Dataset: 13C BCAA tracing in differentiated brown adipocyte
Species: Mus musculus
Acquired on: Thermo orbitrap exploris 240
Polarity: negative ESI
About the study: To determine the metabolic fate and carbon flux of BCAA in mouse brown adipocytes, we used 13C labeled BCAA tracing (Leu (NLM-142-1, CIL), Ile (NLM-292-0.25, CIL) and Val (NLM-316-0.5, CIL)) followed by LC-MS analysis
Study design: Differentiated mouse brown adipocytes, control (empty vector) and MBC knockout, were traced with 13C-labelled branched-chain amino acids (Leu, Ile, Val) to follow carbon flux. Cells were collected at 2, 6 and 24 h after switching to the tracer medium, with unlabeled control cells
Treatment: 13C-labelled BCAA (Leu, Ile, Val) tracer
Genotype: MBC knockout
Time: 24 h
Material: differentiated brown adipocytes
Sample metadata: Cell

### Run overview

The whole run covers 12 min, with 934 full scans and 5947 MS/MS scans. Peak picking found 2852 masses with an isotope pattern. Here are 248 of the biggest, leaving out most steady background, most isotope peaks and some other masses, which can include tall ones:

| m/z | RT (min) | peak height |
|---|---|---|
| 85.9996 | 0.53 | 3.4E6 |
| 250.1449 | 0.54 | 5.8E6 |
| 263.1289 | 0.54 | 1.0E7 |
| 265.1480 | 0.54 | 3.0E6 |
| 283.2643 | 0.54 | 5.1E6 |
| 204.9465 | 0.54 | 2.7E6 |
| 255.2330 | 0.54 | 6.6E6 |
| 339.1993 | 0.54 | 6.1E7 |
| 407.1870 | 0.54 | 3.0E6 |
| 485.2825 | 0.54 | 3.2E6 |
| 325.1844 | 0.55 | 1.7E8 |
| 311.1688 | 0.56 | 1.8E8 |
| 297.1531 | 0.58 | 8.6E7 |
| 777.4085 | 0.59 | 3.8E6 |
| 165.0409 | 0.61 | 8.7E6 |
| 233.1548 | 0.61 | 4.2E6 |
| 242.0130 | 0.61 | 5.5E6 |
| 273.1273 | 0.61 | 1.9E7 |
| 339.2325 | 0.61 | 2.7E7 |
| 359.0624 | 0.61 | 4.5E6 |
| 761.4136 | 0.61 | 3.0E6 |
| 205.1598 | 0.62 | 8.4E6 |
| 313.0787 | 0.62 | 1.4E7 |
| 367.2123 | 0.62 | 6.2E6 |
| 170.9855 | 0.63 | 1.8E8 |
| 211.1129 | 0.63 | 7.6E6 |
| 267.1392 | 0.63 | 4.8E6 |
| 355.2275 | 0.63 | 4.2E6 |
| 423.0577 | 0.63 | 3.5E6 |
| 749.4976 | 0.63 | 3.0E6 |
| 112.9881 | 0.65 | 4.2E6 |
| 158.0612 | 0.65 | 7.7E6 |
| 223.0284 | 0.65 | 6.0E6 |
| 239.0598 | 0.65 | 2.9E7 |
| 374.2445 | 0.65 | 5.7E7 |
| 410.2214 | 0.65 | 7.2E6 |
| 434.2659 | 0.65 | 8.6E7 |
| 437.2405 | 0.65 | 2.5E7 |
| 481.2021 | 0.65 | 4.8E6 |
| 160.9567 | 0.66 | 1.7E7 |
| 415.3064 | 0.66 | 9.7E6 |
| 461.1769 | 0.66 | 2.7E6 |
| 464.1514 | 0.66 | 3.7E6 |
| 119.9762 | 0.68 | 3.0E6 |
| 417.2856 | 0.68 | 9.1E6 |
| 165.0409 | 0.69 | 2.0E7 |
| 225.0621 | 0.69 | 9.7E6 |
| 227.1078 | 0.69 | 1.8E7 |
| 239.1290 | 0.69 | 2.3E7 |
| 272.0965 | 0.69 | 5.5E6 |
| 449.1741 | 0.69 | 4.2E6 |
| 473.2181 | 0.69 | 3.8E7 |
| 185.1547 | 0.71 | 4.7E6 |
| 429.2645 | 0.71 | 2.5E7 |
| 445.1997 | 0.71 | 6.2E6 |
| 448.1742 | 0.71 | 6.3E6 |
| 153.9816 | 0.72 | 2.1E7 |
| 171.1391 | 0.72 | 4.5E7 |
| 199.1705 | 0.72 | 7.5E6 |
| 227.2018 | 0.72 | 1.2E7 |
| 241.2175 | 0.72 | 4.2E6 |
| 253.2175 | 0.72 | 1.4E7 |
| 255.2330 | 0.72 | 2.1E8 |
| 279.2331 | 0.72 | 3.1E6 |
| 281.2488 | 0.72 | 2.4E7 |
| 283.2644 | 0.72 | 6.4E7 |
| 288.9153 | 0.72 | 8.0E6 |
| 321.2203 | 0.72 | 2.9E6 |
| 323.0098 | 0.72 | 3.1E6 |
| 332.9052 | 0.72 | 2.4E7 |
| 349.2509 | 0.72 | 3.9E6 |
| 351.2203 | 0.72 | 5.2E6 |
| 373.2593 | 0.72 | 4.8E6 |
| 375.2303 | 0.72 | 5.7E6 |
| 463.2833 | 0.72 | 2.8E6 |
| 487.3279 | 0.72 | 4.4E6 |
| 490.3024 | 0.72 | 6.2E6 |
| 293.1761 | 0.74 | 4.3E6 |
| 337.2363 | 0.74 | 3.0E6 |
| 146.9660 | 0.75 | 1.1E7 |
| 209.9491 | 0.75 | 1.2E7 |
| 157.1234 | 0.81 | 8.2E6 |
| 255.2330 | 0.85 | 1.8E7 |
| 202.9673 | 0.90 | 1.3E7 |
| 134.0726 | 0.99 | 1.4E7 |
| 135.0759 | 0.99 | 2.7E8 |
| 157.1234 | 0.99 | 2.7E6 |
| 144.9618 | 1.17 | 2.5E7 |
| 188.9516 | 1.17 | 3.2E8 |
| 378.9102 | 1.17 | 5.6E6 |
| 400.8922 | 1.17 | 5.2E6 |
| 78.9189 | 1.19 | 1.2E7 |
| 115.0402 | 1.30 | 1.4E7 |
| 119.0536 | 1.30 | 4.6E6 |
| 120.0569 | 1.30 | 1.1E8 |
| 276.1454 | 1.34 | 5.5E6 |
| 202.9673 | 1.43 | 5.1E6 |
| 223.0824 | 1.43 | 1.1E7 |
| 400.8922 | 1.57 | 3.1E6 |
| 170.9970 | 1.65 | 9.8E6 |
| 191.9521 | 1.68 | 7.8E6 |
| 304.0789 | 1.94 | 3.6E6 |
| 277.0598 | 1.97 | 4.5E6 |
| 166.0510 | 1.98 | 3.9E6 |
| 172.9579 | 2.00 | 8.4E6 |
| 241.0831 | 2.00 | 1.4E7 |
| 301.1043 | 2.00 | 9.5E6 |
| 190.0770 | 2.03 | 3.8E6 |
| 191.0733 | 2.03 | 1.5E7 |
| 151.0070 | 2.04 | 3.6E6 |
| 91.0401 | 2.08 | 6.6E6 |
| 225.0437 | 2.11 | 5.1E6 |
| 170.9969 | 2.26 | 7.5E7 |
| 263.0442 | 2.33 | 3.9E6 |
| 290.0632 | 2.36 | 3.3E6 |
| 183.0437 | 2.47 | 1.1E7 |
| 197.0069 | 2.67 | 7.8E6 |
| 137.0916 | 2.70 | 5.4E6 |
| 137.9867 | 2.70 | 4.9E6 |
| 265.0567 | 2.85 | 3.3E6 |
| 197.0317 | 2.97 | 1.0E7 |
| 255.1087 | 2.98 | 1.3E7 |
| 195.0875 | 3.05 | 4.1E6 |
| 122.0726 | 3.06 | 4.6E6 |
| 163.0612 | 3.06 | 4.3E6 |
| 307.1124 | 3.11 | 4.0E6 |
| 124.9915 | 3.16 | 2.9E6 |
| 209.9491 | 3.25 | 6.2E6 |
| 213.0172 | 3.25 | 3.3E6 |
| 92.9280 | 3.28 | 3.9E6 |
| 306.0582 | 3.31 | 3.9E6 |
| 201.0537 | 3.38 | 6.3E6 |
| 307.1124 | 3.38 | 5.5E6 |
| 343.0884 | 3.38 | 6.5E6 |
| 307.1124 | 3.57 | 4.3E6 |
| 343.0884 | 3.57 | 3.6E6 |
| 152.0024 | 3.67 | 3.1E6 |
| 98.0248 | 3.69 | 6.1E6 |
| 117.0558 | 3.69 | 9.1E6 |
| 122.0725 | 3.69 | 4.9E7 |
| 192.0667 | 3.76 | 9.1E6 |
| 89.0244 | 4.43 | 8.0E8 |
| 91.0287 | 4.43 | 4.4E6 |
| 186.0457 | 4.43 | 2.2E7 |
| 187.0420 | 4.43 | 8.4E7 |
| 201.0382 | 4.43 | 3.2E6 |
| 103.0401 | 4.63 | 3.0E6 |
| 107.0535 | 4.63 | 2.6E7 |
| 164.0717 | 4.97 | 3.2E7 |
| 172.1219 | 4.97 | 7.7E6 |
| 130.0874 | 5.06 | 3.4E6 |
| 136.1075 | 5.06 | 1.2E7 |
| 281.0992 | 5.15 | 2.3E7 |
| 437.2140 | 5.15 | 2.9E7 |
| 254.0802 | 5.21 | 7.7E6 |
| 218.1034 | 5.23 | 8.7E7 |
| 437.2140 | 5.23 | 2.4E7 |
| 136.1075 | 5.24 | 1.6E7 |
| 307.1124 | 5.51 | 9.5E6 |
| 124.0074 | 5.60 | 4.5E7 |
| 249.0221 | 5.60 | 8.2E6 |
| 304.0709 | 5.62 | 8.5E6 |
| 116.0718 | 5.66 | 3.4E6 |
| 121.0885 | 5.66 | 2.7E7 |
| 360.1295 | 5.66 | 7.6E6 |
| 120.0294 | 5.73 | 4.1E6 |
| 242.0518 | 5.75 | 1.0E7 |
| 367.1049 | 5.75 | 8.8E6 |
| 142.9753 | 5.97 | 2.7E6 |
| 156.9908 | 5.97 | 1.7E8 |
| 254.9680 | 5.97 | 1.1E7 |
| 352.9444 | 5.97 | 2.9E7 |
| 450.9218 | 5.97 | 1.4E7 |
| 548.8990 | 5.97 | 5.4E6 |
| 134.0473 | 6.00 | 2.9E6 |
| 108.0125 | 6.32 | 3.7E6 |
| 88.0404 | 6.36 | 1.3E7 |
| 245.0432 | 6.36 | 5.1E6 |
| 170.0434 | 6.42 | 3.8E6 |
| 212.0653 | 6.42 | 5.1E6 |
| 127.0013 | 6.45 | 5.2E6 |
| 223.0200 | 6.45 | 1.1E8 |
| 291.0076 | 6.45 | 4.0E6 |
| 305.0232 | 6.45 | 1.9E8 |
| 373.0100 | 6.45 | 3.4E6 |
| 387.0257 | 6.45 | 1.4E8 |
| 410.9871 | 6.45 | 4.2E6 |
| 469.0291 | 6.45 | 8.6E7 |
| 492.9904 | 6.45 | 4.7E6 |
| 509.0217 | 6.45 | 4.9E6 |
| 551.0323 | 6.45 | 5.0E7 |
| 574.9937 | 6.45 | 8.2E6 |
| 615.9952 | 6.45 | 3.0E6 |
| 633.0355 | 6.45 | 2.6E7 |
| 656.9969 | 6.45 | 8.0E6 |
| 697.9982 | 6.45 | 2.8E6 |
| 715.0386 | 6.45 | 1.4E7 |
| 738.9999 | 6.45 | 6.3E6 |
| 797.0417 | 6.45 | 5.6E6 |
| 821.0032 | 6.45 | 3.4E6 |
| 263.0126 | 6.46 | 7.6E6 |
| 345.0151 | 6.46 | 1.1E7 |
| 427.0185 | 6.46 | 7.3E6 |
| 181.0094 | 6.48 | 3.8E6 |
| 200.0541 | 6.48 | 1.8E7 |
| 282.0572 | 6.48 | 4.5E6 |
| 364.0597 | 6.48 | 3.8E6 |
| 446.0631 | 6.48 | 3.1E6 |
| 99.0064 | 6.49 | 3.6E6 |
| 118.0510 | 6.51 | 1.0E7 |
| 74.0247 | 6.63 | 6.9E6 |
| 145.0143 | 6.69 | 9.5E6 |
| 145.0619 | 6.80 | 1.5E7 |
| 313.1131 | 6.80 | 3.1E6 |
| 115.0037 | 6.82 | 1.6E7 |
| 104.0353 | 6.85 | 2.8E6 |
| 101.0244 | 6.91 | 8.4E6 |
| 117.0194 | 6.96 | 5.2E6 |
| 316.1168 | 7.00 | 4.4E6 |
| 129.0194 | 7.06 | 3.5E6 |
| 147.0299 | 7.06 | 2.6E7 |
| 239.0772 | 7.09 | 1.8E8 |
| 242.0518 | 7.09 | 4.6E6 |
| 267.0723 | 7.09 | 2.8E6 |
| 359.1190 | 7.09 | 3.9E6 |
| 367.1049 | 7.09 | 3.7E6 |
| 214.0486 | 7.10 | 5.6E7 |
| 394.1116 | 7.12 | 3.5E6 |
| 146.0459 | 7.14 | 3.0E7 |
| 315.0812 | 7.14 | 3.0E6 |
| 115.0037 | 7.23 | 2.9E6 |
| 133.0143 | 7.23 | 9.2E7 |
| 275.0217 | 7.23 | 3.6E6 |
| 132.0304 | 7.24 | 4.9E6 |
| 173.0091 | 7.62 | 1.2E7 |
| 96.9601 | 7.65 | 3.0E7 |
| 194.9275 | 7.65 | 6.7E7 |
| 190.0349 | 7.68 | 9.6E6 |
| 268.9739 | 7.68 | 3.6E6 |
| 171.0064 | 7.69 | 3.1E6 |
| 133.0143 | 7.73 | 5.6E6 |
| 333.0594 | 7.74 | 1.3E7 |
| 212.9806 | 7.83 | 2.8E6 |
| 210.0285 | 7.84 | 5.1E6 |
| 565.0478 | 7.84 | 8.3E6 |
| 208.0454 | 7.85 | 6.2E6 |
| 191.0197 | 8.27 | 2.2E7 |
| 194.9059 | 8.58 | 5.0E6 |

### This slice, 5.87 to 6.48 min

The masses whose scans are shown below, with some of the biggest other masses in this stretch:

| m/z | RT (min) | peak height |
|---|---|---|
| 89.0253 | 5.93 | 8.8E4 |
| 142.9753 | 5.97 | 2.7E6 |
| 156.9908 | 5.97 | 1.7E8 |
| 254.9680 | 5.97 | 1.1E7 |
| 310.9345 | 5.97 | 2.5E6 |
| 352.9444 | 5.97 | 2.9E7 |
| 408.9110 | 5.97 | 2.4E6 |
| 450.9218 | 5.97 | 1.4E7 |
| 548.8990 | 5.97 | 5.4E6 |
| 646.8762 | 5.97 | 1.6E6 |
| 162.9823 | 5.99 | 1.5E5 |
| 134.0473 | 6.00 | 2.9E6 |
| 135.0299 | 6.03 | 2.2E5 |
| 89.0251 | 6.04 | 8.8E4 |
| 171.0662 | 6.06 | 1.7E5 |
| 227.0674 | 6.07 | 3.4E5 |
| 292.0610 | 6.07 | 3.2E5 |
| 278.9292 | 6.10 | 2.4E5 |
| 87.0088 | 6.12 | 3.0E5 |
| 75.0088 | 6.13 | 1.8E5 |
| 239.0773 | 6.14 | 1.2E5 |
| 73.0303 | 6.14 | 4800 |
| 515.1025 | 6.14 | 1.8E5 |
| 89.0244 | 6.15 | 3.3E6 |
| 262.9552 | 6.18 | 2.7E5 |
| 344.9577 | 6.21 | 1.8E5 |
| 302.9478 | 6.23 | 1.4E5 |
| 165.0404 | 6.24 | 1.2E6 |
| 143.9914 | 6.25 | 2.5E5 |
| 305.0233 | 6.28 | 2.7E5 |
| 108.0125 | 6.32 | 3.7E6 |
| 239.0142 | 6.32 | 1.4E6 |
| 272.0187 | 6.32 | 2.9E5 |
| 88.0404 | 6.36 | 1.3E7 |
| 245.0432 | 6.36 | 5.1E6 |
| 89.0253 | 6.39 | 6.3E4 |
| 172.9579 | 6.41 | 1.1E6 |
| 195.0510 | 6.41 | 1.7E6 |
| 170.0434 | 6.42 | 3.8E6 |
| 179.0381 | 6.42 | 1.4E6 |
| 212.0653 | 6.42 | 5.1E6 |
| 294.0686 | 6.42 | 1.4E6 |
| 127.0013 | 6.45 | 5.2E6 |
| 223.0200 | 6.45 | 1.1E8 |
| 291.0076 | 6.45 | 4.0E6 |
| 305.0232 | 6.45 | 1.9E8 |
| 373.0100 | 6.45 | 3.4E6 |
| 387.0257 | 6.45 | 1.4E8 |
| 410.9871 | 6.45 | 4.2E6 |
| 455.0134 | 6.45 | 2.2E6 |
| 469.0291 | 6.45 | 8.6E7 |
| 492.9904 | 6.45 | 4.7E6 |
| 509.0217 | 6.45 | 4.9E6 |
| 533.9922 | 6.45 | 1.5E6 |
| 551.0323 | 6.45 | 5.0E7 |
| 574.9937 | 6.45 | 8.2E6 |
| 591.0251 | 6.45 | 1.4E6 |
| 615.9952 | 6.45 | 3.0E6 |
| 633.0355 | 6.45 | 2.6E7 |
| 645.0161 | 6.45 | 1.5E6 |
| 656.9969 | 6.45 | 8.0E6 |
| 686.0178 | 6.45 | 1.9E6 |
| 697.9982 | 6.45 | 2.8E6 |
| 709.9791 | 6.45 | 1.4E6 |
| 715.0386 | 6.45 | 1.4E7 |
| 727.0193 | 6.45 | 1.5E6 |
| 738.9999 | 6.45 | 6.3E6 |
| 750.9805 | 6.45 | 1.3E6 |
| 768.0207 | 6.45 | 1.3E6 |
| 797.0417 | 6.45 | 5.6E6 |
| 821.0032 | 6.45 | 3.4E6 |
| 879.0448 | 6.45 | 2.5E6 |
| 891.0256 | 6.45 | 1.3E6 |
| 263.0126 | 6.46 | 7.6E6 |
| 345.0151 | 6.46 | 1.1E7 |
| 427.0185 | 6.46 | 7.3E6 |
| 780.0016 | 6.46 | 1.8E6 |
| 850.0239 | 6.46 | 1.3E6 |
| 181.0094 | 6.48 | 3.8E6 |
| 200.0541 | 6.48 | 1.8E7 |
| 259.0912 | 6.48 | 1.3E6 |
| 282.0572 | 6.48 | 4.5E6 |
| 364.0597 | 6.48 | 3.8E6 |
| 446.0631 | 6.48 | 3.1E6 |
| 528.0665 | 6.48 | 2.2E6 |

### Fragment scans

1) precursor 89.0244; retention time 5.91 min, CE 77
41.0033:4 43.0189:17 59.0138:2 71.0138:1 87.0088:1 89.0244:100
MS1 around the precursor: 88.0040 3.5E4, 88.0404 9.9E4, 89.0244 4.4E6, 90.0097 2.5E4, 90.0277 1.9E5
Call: Composition C3H5O3-; not identified further. Estimated probability 1.00.
Peak assignments:
- 89.0244 = C3H5O3- precursor
- 71.0138 = C3H3O2- (loss of H2O)
- 59.0138 = C2H3O2- (loss of CH2O)
- 43.0189 = C2H3O- (loss of CH2O2)
- 41.0033 = C2HO- (loss of CH4O2)

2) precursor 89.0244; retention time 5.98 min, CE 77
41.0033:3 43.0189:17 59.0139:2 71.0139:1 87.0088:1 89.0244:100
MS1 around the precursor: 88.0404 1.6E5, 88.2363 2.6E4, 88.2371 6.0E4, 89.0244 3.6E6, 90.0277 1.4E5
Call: Composition C3H5O3-; not identified further. Possibly formed in the source. Estimated probability 1.00.
Peak assignments:
- 89.0244 = C3H5O3- precursor
- 71.0139 = C3H3O2- (loss of H2O)
- 59.0139 = C2H3O2- (loss of CH2O)
- 43.0189 = C2H3O- (loss of CH2O2)
- 41.0033 = C2HO- (loss of CH4O2)

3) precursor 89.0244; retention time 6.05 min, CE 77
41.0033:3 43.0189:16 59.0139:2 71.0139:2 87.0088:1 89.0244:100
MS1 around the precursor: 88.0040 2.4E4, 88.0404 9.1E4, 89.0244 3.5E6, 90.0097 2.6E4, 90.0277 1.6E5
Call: Composition C3H5O3-; not identified further. Estimated probability 1.00.
Peak assignments:
- 89.0244 = C3H5O3- precursor
- 71.0139 = C3H3O2- (loss of H2O)
- 59.0139 = C2H3O2- (loss of CH2O)
- 43.0189 = C2H3O- (loss of CH2O2)
- 41.0033 = C2HO- (loss of CH4O2)

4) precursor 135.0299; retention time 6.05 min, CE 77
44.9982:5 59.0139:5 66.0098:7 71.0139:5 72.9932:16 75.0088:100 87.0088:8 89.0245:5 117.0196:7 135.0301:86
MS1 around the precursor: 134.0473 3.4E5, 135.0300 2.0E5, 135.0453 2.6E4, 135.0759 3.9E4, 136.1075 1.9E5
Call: [M-H]-, C4H8O5, O=C(O)C(O)C(O)CO, Threonic acid [level 2]. Compound class: Organic oxygen compounds > Organooxygen compounds.
Peak assignments:
- 135.0301 = C4H7O5- precursor
- 117.0196 = C4H5O4- (loss of H2O)
- 89.0245 = C3H5O3- (loss of CH2O2)
- 87.0088 = C3H3O3- (loss of CH4O2)
- 75.0088 = C2H3O3- (loss of C2H4O2)
- 72.9932 = C2HO3- (loss of C2H6O2)
- 71.0139 = C3H3O2- (loss of CH2O2 + H2O)
- 59.0139 = C2H3O2- acetate or sugar cross-ring ion

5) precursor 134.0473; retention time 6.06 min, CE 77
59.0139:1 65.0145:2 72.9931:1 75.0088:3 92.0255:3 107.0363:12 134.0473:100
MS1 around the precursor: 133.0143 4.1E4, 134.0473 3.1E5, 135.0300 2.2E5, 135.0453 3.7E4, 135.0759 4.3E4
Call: Composition C5H4N5-; not identified further. Estimated probability 1.00.
Peak assignments:
- 134.0473 = C5H4N5- precursor
- 107.0363 = C4H3N4- (loss of HCN)
- 92.0255 = C4H2N3- (loss of CH2N2)
- 65.0145 = C3HN2- (loss of C2H3N3)

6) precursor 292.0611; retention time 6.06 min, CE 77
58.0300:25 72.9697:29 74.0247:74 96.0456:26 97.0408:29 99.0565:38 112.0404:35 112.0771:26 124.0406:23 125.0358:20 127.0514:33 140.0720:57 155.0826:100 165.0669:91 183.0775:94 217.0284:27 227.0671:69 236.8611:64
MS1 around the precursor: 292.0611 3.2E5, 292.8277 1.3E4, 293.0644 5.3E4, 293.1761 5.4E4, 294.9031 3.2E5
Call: Ion formula probably C9H14N3O6S-. Estimated probability 0.80.
Peak assignments:
- 227.0671 = C9H11N2O5- (loss of H3NOS)
- 217.0284 = C7H9N2O4S- (loss of C2H5NO2)
- 183.0775 = C8H11N2O3- (loss of CH3NO3S)
- 165.0669 = C8H9N2O2- (loss of CH5NO4S)
- 155.0826 = C7H11N2O2- (loss of C2H3NO4S)
- 140.0720 = C7H10NO2- (loss of C2H4N2O4S)
- 127.0514 = C5H7N2O2- (loss of C4H7NO4S)
- 125.0358 = C5H5N2O2- (loss of C4H9NO4S)
- 124.0406 = C6H6NO2- (loss of C3H8N2O4S)
- 112.0771 = C6H10NO- (loss of C3H4N2O5S)
- 112.0404 = C5H6NO2- (loss of C4H8N2O4S)
- 99.0565 = C4H7N2O- (loss of C5H7NO5S)
- 97.0408 = C4H5N2O- (loss of C5H9NO5S)
- 96.0456 = C5H6NO- (loss of C4H8N2O5S)
- 74.0247 = C2H4NO2-
- 58.0300 = C2H4NO-

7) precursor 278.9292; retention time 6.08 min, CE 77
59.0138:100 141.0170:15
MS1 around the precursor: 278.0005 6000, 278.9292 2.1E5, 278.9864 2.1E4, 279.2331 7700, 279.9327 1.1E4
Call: Reads as salt cluster ion (C4H6O8ClNaK-). Estimated probability 0.97.

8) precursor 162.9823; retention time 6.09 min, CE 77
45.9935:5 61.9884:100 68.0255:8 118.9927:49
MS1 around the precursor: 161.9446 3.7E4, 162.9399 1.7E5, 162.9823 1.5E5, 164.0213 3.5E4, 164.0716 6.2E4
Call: Ion formula probably C3F5O2-. This spectrum alone may not be enough to confirm it. Some main peaks are unassigned, so the spectrum may be mixed. The spectrum may be mixed.

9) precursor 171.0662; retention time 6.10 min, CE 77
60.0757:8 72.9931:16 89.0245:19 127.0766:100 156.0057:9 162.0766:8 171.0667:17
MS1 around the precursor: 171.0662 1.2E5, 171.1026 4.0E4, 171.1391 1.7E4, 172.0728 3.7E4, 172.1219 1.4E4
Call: Ion C8H11O4-, likely [M-H]- of C8H12O4; structure open. Estimated probability 0.91.
Peak assignments:
- 171.0667 = C8H11O4- precursor
- 127.0766 = C7H11O2- (loss of CO2)
- 89.0245 = C3H5O3- (loss of C5H6O)
- 72.9931 = C2HO3- (loss of C6H10O)

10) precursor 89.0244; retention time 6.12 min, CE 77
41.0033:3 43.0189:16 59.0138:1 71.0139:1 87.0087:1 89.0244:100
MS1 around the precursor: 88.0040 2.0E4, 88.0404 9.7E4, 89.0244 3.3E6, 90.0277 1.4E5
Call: Composition C3H5O3-; not identified further. Estimated probability 1.00.
Peak assignments:
- 89.0244 = C3H5O3- precursor
- 71.0139 = C3H3O2- (loss of H2O)
- 59.0138 = C2H3O2- (loss of CH2O)
- 43.0189 = C2H3O- (loss of CH2O2)
- 41.0033 = C2HO- (loss of CH4O2)

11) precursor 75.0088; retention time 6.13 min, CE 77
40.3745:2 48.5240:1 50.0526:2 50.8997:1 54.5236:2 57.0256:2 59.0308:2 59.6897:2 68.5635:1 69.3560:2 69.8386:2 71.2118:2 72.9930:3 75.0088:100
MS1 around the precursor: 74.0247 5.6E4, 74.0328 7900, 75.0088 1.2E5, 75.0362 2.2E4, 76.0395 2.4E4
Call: Ion C2H3O3-, likely [M-H]- of C2H4O3; structure open.

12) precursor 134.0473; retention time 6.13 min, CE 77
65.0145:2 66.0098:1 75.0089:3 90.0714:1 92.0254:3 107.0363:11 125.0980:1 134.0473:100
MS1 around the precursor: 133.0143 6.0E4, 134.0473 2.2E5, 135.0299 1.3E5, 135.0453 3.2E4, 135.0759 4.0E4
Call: Composition C5H4N5-; not identified further. Estimated probability 1.00.
Peak assignments:
- 134.0473 = C5H4N5- precursor
- 107.0363 = C4H3N4- (loss of HCN)
- 92.0254 = C4H2N3- (loss of CH2N2)
- 65.0145 = C3HN2- (loss of C2H3N3)

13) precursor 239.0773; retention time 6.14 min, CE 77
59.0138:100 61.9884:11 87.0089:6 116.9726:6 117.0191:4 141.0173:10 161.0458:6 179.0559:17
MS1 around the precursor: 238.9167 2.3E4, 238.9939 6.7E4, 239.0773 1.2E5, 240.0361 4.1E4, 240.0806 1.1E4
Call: Composition C8H15O8-; not identified further. Estimated probability 1.00. Likely class: Organooxygen compounds.
Peak assignments:
- 179.0559 = C6H11O6- (loss of C2H4O2)
- 161.0458 = C6H9O5- (loss of C2H6O3)
- 87.0089 = C3H3O3- (loss of C5H12O5)
- 59.0138 = C2H3O2- (loss of C6H12O6)

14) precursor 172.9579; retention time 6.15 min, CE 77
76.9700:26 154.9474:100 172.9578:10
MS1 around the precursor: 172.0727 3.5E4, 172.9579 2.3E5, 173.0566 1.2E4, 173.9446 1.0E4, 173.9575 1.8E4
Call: Likely inorganic or metal-containing ion. Estimated probability 0.80.

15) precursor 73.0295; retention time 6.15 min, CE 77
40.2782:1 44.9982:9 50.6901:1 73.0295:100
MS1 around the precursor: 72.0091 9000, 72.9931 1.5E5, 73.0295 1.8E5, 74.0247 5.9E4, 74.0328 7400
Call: Composition C3H5O2-; not identified further. A better scan would help confirm this. Estimated probability 0.98.
Peak assignments:
- 73.0295 = C3H5O2- precursor
- 44.9982 = CHO2- (loss of C2H4)
Structure candidates for C3H6O2 [M-H]-, most likely first:
- 29% propionate, CCC(=O)O
- 71% none of these

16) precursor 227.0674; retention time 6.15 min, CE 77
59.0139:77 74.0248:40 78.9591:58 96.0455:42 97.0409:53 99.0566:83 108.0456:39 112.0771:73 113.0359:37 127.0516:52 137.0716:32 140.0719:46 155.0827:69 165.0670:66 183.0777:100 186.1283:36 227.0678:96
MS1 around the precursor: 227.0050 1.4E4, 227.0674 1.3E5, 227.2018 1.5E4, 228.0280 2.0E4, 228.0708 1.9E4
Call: Comes out with scan 6, which has this ion among its fragments, so it may be a piece broken off in the ion source. Without that clue: Composition C9H11N2O5-; not identified further. Estimated probability 0.99. Likely class: Carboxylic acids and derivatives.
Peak assignments:
- 227.0678 = C9H11N2O5- precursor
- 183.0777 = C8H11N2O3- (loss of CO2)
- 165.0670 = C8H9N2O2- (loss of CH2O3)
- 155.0827 = C7H11N2O2- (loss of C2O3)
- 140.0719 = C7H10NO2- (loss of C2HNO3)
- 137.0716 = C7H9N2O- (loss of C2H2O4)
- 127.0516 = C5H7N2O2- (loss of C4H4O3)
- 113.0359 = C4H5N2O2- (loss of C5H6O3)
- 112.0771 = C6H10NO- (loss of C3HNO4)
- 108.0456 = C6H6NO- (loss of C3H5NO4)
- 99.0566 = C4H7N2O- (loss of C5H4O4)
- 97.0409 = C4H5N2O- (loss of C5H6O4)
- 96.0455 = C5H6NO- (loss of C4H5NO4)
- 74.0248 = C2H4NO2- (loss of C7H7NO3)
- 59.0139 = C2H3O2- (loss of C7H8N2O3)

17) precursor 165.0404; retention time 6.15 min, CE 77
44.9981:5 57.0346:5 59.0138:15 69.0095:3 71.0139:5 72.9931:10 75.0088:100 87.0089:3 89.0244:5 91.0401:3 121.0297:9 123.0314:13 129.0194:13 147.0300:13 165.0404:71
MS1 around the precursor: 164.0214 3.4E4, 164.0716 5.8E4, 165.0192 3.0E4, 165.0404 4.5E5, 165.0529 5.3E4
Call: Composition C5H9O6-; not identified further. Estimated probability 1.00. Likely class: Organooxygen compounds.
Peak assignments:
- 165.0404 = C5H9O6- precursor
- 147.0300 = C5H7O5- (loss of H2O)
- 129.0194 = C5H5O4- (loss of 2 H2O)
- 89.0244 = C3H5O3- (loss of C2H4O3)
- 75.0088 = C2H3O3- (loss of C3H6O3)
- 72.9931 = C2HO3- (loss of C3H8O3)
- 71.0139 = C3H3O2- (loss of C2H6O4)
- 59.0138 = C2H3O2- (loss of C3H6O4)
- 57.0346 = C3H5O- (loss of C2H4O5)
- 44.9981 = CHO2- (loss of C4H8O4)

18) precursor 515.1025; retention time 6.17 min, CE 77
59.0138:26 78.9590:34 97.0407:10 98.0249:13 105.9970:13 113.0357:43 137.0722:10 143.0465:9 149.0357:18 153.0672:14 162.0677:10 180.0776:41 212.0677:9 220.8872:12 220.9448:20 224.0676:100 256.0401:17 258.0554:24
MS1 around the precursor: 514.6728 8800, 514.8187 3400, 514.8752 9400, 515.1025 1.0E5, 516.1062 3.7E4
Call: Ion formula probably C18H23N6O8S2-. Estimated probability 0.56.
Peak assignments:
- 224.0676 = C9H10N3O4-
- 212.0677 = C8H10N3O4-
- 180.0776 = C8H10N3O2-
- 162.0677 = C8H8N3O-
- 153.0672 = C7H9N2O2-
- 149.0357 = C7H5N2O2-
- 143.0465 = C5H7N2O3-
- 137.0722 = C7H9N2O-
- 113.0357 = C4H5N2O2-
- 105.9970 = C2H4NO2S-
- 98.0249 = C4H4NO2-
- 97.0407 = C4H5N2O-
- 59.0138 = C2H3O2-

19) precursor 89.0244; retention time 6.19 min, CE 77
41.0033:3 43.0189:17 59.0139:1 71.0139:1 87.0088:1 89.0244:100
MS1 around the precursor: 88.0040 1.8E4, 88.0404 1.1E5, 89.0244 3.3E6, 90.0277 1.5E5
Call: Composition C3H5O3-; not identified further. Estimated probability 1.00.
Peak assignments:
- 89.0244 = C3H5O3- precursor
- 71.0139 = C3H3O2- (loss of H2O)
- 59.0139 = C2H3O2- (loss of CH2O)
- 43.0189 = C2H3O- (loss of CH2O2)
- 41.0033 = C2HO- (loss of CH4O2)

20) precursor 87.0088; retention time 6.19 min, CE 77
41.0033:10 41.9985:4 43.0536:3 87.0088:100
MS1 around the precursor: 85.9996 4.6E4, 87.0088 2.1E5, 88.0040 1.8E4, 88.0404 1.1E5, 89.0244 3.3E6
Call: Composition C3H3O3-; not identified further. Estimated probability 1.00.
Peak assignments:
- 87.0088 = C3H3O3- precursor
- 41.0033 = C2HO- (loss of CH2O2)

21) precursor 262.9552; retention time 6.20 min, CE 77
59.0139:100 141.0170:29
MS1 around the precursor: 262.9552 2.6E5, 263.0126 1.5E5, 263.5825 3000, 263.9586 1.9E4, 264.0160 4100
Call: Reads as salt cluster ion (C4H6O8ClNa2-). Estimated probability 0.97.

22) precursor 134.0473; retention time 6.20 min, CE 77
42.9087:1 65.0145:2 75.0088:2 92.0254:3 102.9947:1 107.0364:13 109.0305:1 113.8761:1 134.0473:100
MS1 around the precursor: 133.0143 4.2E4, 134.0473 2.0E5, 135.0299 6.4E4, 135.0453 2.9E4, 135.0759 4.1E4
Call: Composition C5H4N5-; not identified further. Estimated probability 1.00.
Peak assignments:
- 134.0473 = C5H4N5- precursor
- 107.0364 = C4H3N4- (loss of HCN)
- 92.0254 = C4H2N3- (loss of CH2N2)
- 65.0145 = C3HN2- (loss of C2H3N3)

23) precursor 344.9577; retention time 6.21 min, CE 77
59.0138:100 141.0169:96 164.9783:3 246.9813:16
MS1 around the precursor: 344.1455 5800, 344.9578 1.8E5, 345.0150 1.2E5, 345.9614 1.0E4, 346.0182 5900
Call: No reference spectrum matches. No formula scored well. Losses from the precursor: H3PO4 to 246.9813. Fragments with one fitting formula: 59.0138 C2H3O2-.

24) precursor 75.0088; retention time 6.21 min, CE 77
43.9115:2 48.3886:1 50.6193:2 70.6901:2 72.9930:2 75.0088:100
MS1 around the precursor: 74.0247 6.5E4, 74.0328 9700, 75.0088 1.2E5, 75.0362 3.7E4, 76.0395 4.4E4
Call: Composition C2H3O3-; not identified further. A better scan would help confirm this.

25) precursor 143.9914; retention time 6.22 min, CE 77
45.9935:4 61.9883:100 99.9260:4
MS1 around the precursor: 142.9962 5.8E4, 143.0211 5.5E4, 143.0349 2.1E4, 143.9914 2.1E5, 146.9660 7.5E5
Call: Reads as salt cluster ion (C2H3NO5Na-). A better scan would help confirm this. Estimated probability 0.95.

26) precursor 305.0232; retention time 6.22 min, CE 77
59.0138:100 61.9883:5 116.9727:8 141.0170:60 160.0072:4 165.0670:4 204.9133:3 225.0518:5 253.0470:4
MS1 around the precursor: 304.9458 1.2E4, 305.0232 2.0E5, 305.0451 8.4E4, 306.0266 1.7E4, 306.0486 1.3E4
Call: Reads as salt cluster ion (C8H12O8Na3-). A better scan would help confirm this. Estimated probability 0.95.

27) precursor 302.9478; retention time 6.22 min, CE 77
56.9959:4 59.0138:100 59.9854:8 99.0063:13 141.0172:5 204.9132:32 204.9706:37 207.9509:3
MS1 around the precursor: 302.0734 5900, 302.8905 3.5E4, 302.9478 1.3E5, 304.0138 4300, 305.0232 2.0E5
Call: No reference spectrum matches. No formula scored well. Losses from the precursor: H3PO4 to 204.9706. Fragments with one fitting formula: 59.0138 C2H3O2-.

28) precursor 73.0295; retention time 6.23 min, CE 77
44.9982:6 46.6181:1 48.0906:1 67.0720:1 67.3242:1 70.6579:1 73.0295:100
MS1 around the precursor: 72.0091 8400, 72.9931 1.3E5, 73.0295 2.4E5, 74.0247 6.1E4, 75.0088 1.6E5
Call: Composition C3H5O2-; not identified further. Estimated probability 1.00.
Peak assignments:
- 73.0295 = C3H5O2- precursor
- 44.9982 = CHO2- (loss of C2H4)
Structure candidates for C3H6O2 [M-H]-, most likely first:
- 10% propionate, CCC(=O)O
- 4% Hydroxyacetone, CC(=O)CO
- 86% none of these

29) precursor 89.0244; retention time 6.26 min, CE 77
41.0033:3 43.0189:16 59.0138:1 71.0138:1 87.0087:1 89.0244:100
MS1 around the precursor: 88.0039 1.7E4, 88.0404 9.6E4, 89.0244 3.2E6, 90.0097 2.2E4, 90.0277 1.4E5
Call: Composition C3H5O3-; not identified further. Estimated probability 1.00.
Peak assignments:
- 89.0244 = C3H5O3- precursor
- 71.0138 = C3H3O2- (loss of H2O)
- 59.0138 = C2H3O2- (loss of CH2O)
- 43.0189 = C2H3O- (loss of CH2O2)
- 41.0033 = C2HO- (loss of CH4O2)

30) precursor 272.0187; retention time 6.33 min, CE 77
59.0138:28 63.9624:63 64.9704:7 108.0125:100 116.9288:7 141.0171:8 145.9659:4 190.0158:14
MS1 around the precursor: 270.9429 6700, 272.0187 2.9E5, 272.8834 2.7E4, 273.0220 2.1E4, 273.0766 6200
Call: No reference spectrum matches. Ranked ion formulas (unconfirmed): C7H15NO4PS2- 0.13. Fragments with one fitting formula: 59.0138 C2H3O2-.

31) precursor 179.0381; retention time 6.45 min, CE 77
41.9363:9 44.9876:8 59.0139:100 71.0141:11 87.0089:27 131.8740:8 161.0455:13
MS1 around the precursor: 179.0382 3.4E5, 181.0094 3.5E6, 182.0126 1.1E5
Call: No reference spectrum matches. Ranked ion formulas (unconfirmed): C6H11O4S- 0.63. The first would be C6H12O4S as [M-H]-. Under C6H11O4S-: fragment formulas: 87.0089 C3H3O3-, 71.0141 C3H3O2-, 59.0139 C2H3O2-.

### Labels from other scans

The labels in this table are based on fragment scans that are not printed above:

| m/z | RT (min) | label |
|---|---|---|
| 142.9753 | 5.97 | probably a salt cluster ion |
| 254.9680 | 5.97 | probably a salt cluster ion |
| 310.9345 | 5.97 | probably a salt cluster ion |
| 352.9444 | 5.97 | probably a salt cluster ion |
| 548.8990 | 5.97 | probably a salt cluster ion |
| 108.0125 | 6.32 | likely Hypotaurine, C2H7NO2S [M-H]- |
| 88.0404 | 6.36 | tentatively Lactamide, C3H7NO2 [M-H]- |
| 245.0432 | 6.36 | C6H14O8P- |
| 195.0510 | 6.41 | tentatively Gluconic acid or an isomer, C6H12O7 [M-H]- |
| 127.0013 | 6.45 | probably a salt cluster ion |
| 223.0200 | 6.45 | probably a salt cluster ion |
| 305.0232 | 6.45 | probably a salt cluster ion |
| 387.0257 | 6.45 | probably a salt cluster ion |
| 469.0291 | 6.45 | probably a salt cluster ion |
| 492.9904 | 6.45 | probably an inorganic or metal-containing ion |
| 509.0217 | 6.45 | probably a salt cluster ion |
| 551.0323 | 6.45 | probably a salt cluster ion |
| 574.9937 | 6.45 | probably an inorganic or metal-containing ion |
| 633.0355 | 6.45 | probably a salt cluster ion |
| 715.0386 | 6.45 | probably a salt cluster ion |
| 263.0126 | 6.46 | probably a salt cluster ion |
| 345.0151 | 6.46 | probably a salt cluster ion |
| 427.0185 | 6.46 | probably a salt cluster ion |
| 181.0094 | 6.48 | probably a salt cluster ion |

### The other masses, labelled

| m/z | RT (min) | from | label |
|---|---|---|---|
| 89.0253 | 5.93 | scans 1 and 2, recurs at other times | C3H5O3- (perhaps background, or a peak's tail) |
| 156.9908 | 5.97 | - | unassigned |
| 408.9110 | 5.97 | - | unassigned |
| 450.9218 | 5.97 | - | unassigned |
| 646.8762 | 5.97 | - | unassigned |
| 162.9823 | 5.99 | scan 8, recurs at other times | tentatively C3F5O2- (the spectrum may be mixed) (perhaps background, or a peak's tail) |
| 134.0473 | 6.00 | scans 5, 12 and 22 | C5H4N5- |
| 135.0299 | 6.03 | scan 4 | putatively Threonic acid, C4H8O5 [M-H]- |
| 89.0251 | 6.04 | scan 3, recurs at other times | C3H5O3- (perhaps background, or a peak's tail) |
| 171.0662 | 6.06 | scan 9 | probably C8H12O4 [M-H]- |
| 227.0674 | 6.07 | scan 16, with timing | C9H11N2O5-, probably an in-source fragment of the molecule that gives 292.0610 (tentatively C9H14N3O6S-) |
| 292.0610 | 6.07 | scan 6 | tentatively C9H14N3O6S- |
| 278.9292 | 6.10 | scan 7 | probably a salt cluster ion |
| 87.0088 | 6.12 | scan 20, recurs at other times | C3H3O3- (perhaps background, or a peak's tail) |
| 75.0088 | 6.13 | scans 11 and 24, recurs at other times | probably C2H4O3 [M-H]- (perhaps background, or a peak's tail) |
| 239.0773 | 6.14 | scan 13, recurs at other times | C8H15O8- (perhaps background, or a peak's tail) |
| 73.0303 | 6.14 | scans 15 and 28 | probably C3H5O2- |
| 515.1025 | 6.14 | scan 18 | tentatively C18H23N6O8S2- |
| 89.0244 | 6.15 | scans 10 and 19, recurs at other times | C3H5O3- (perhaps background, or a peak's tail) |
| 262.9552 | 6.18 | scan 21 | probably a salt cluster ion |
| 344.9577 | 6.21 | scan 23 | unassigned |
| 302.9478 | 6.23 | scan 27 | unassigned |
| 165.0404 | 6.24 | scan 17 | C5H9O6- |
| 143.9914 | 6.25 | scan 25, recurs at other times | probably a salt cluster ion (perhaps background, or a peak's tail) |
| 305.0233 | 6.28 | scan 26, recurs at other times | probably a salt cluster ion (perhaps background, or a peak's tail) |
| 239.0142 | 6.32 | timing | probably [2M+Na-2H]- of the molecule that gives 108.0125 (likely Hypotaurine) |
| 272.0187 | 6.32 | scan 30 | unassigned |
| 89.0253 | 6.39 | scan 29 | C3H5O3- |
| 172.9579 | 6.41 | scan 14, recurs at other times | probably an inorganic or metal-containing ion (perhaps background, or a peak's tail) |
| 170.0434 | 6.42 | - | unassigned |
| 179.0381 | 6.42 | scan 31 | unassigned |
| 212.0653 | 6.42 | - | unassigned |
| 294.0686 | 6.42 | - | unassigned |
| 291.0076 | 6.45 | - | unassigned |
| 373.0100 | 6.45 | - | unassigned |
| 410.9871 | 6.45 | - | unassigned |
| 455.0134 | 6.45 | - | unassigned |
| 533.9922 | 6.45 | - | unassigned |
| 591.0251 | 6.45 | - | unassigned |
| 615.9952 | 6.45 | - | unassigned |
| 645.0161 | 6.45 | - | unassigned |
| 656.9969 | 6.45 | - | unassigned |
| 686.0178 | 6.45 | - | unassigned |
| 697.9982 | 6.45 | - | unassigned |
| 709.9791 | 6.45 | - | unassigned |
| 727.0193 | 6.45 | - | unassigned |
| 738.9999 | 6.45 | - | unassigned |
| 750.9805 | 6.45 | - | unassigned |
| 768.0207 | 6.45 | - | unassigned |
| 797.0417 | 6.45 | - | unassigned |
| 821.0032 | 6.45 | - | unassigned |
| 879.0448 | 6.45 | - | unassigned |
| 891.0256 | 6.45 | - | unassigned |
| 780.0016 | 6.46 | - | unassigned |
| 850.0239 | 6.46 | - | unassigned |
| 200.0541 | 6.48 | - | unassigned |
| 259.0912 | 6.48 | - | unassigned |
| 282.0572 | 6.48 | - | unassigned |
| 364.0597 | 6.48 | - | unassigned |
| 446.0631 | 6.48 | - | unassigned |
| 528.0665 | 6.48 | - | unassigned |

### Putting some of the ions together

- At 6.32 min, 2 masses probably come from one molecule, likely Hypotaurine (C2H7NO2S): 108.0125 [M-H]- and 239.0142 [2M+Na-2H]-.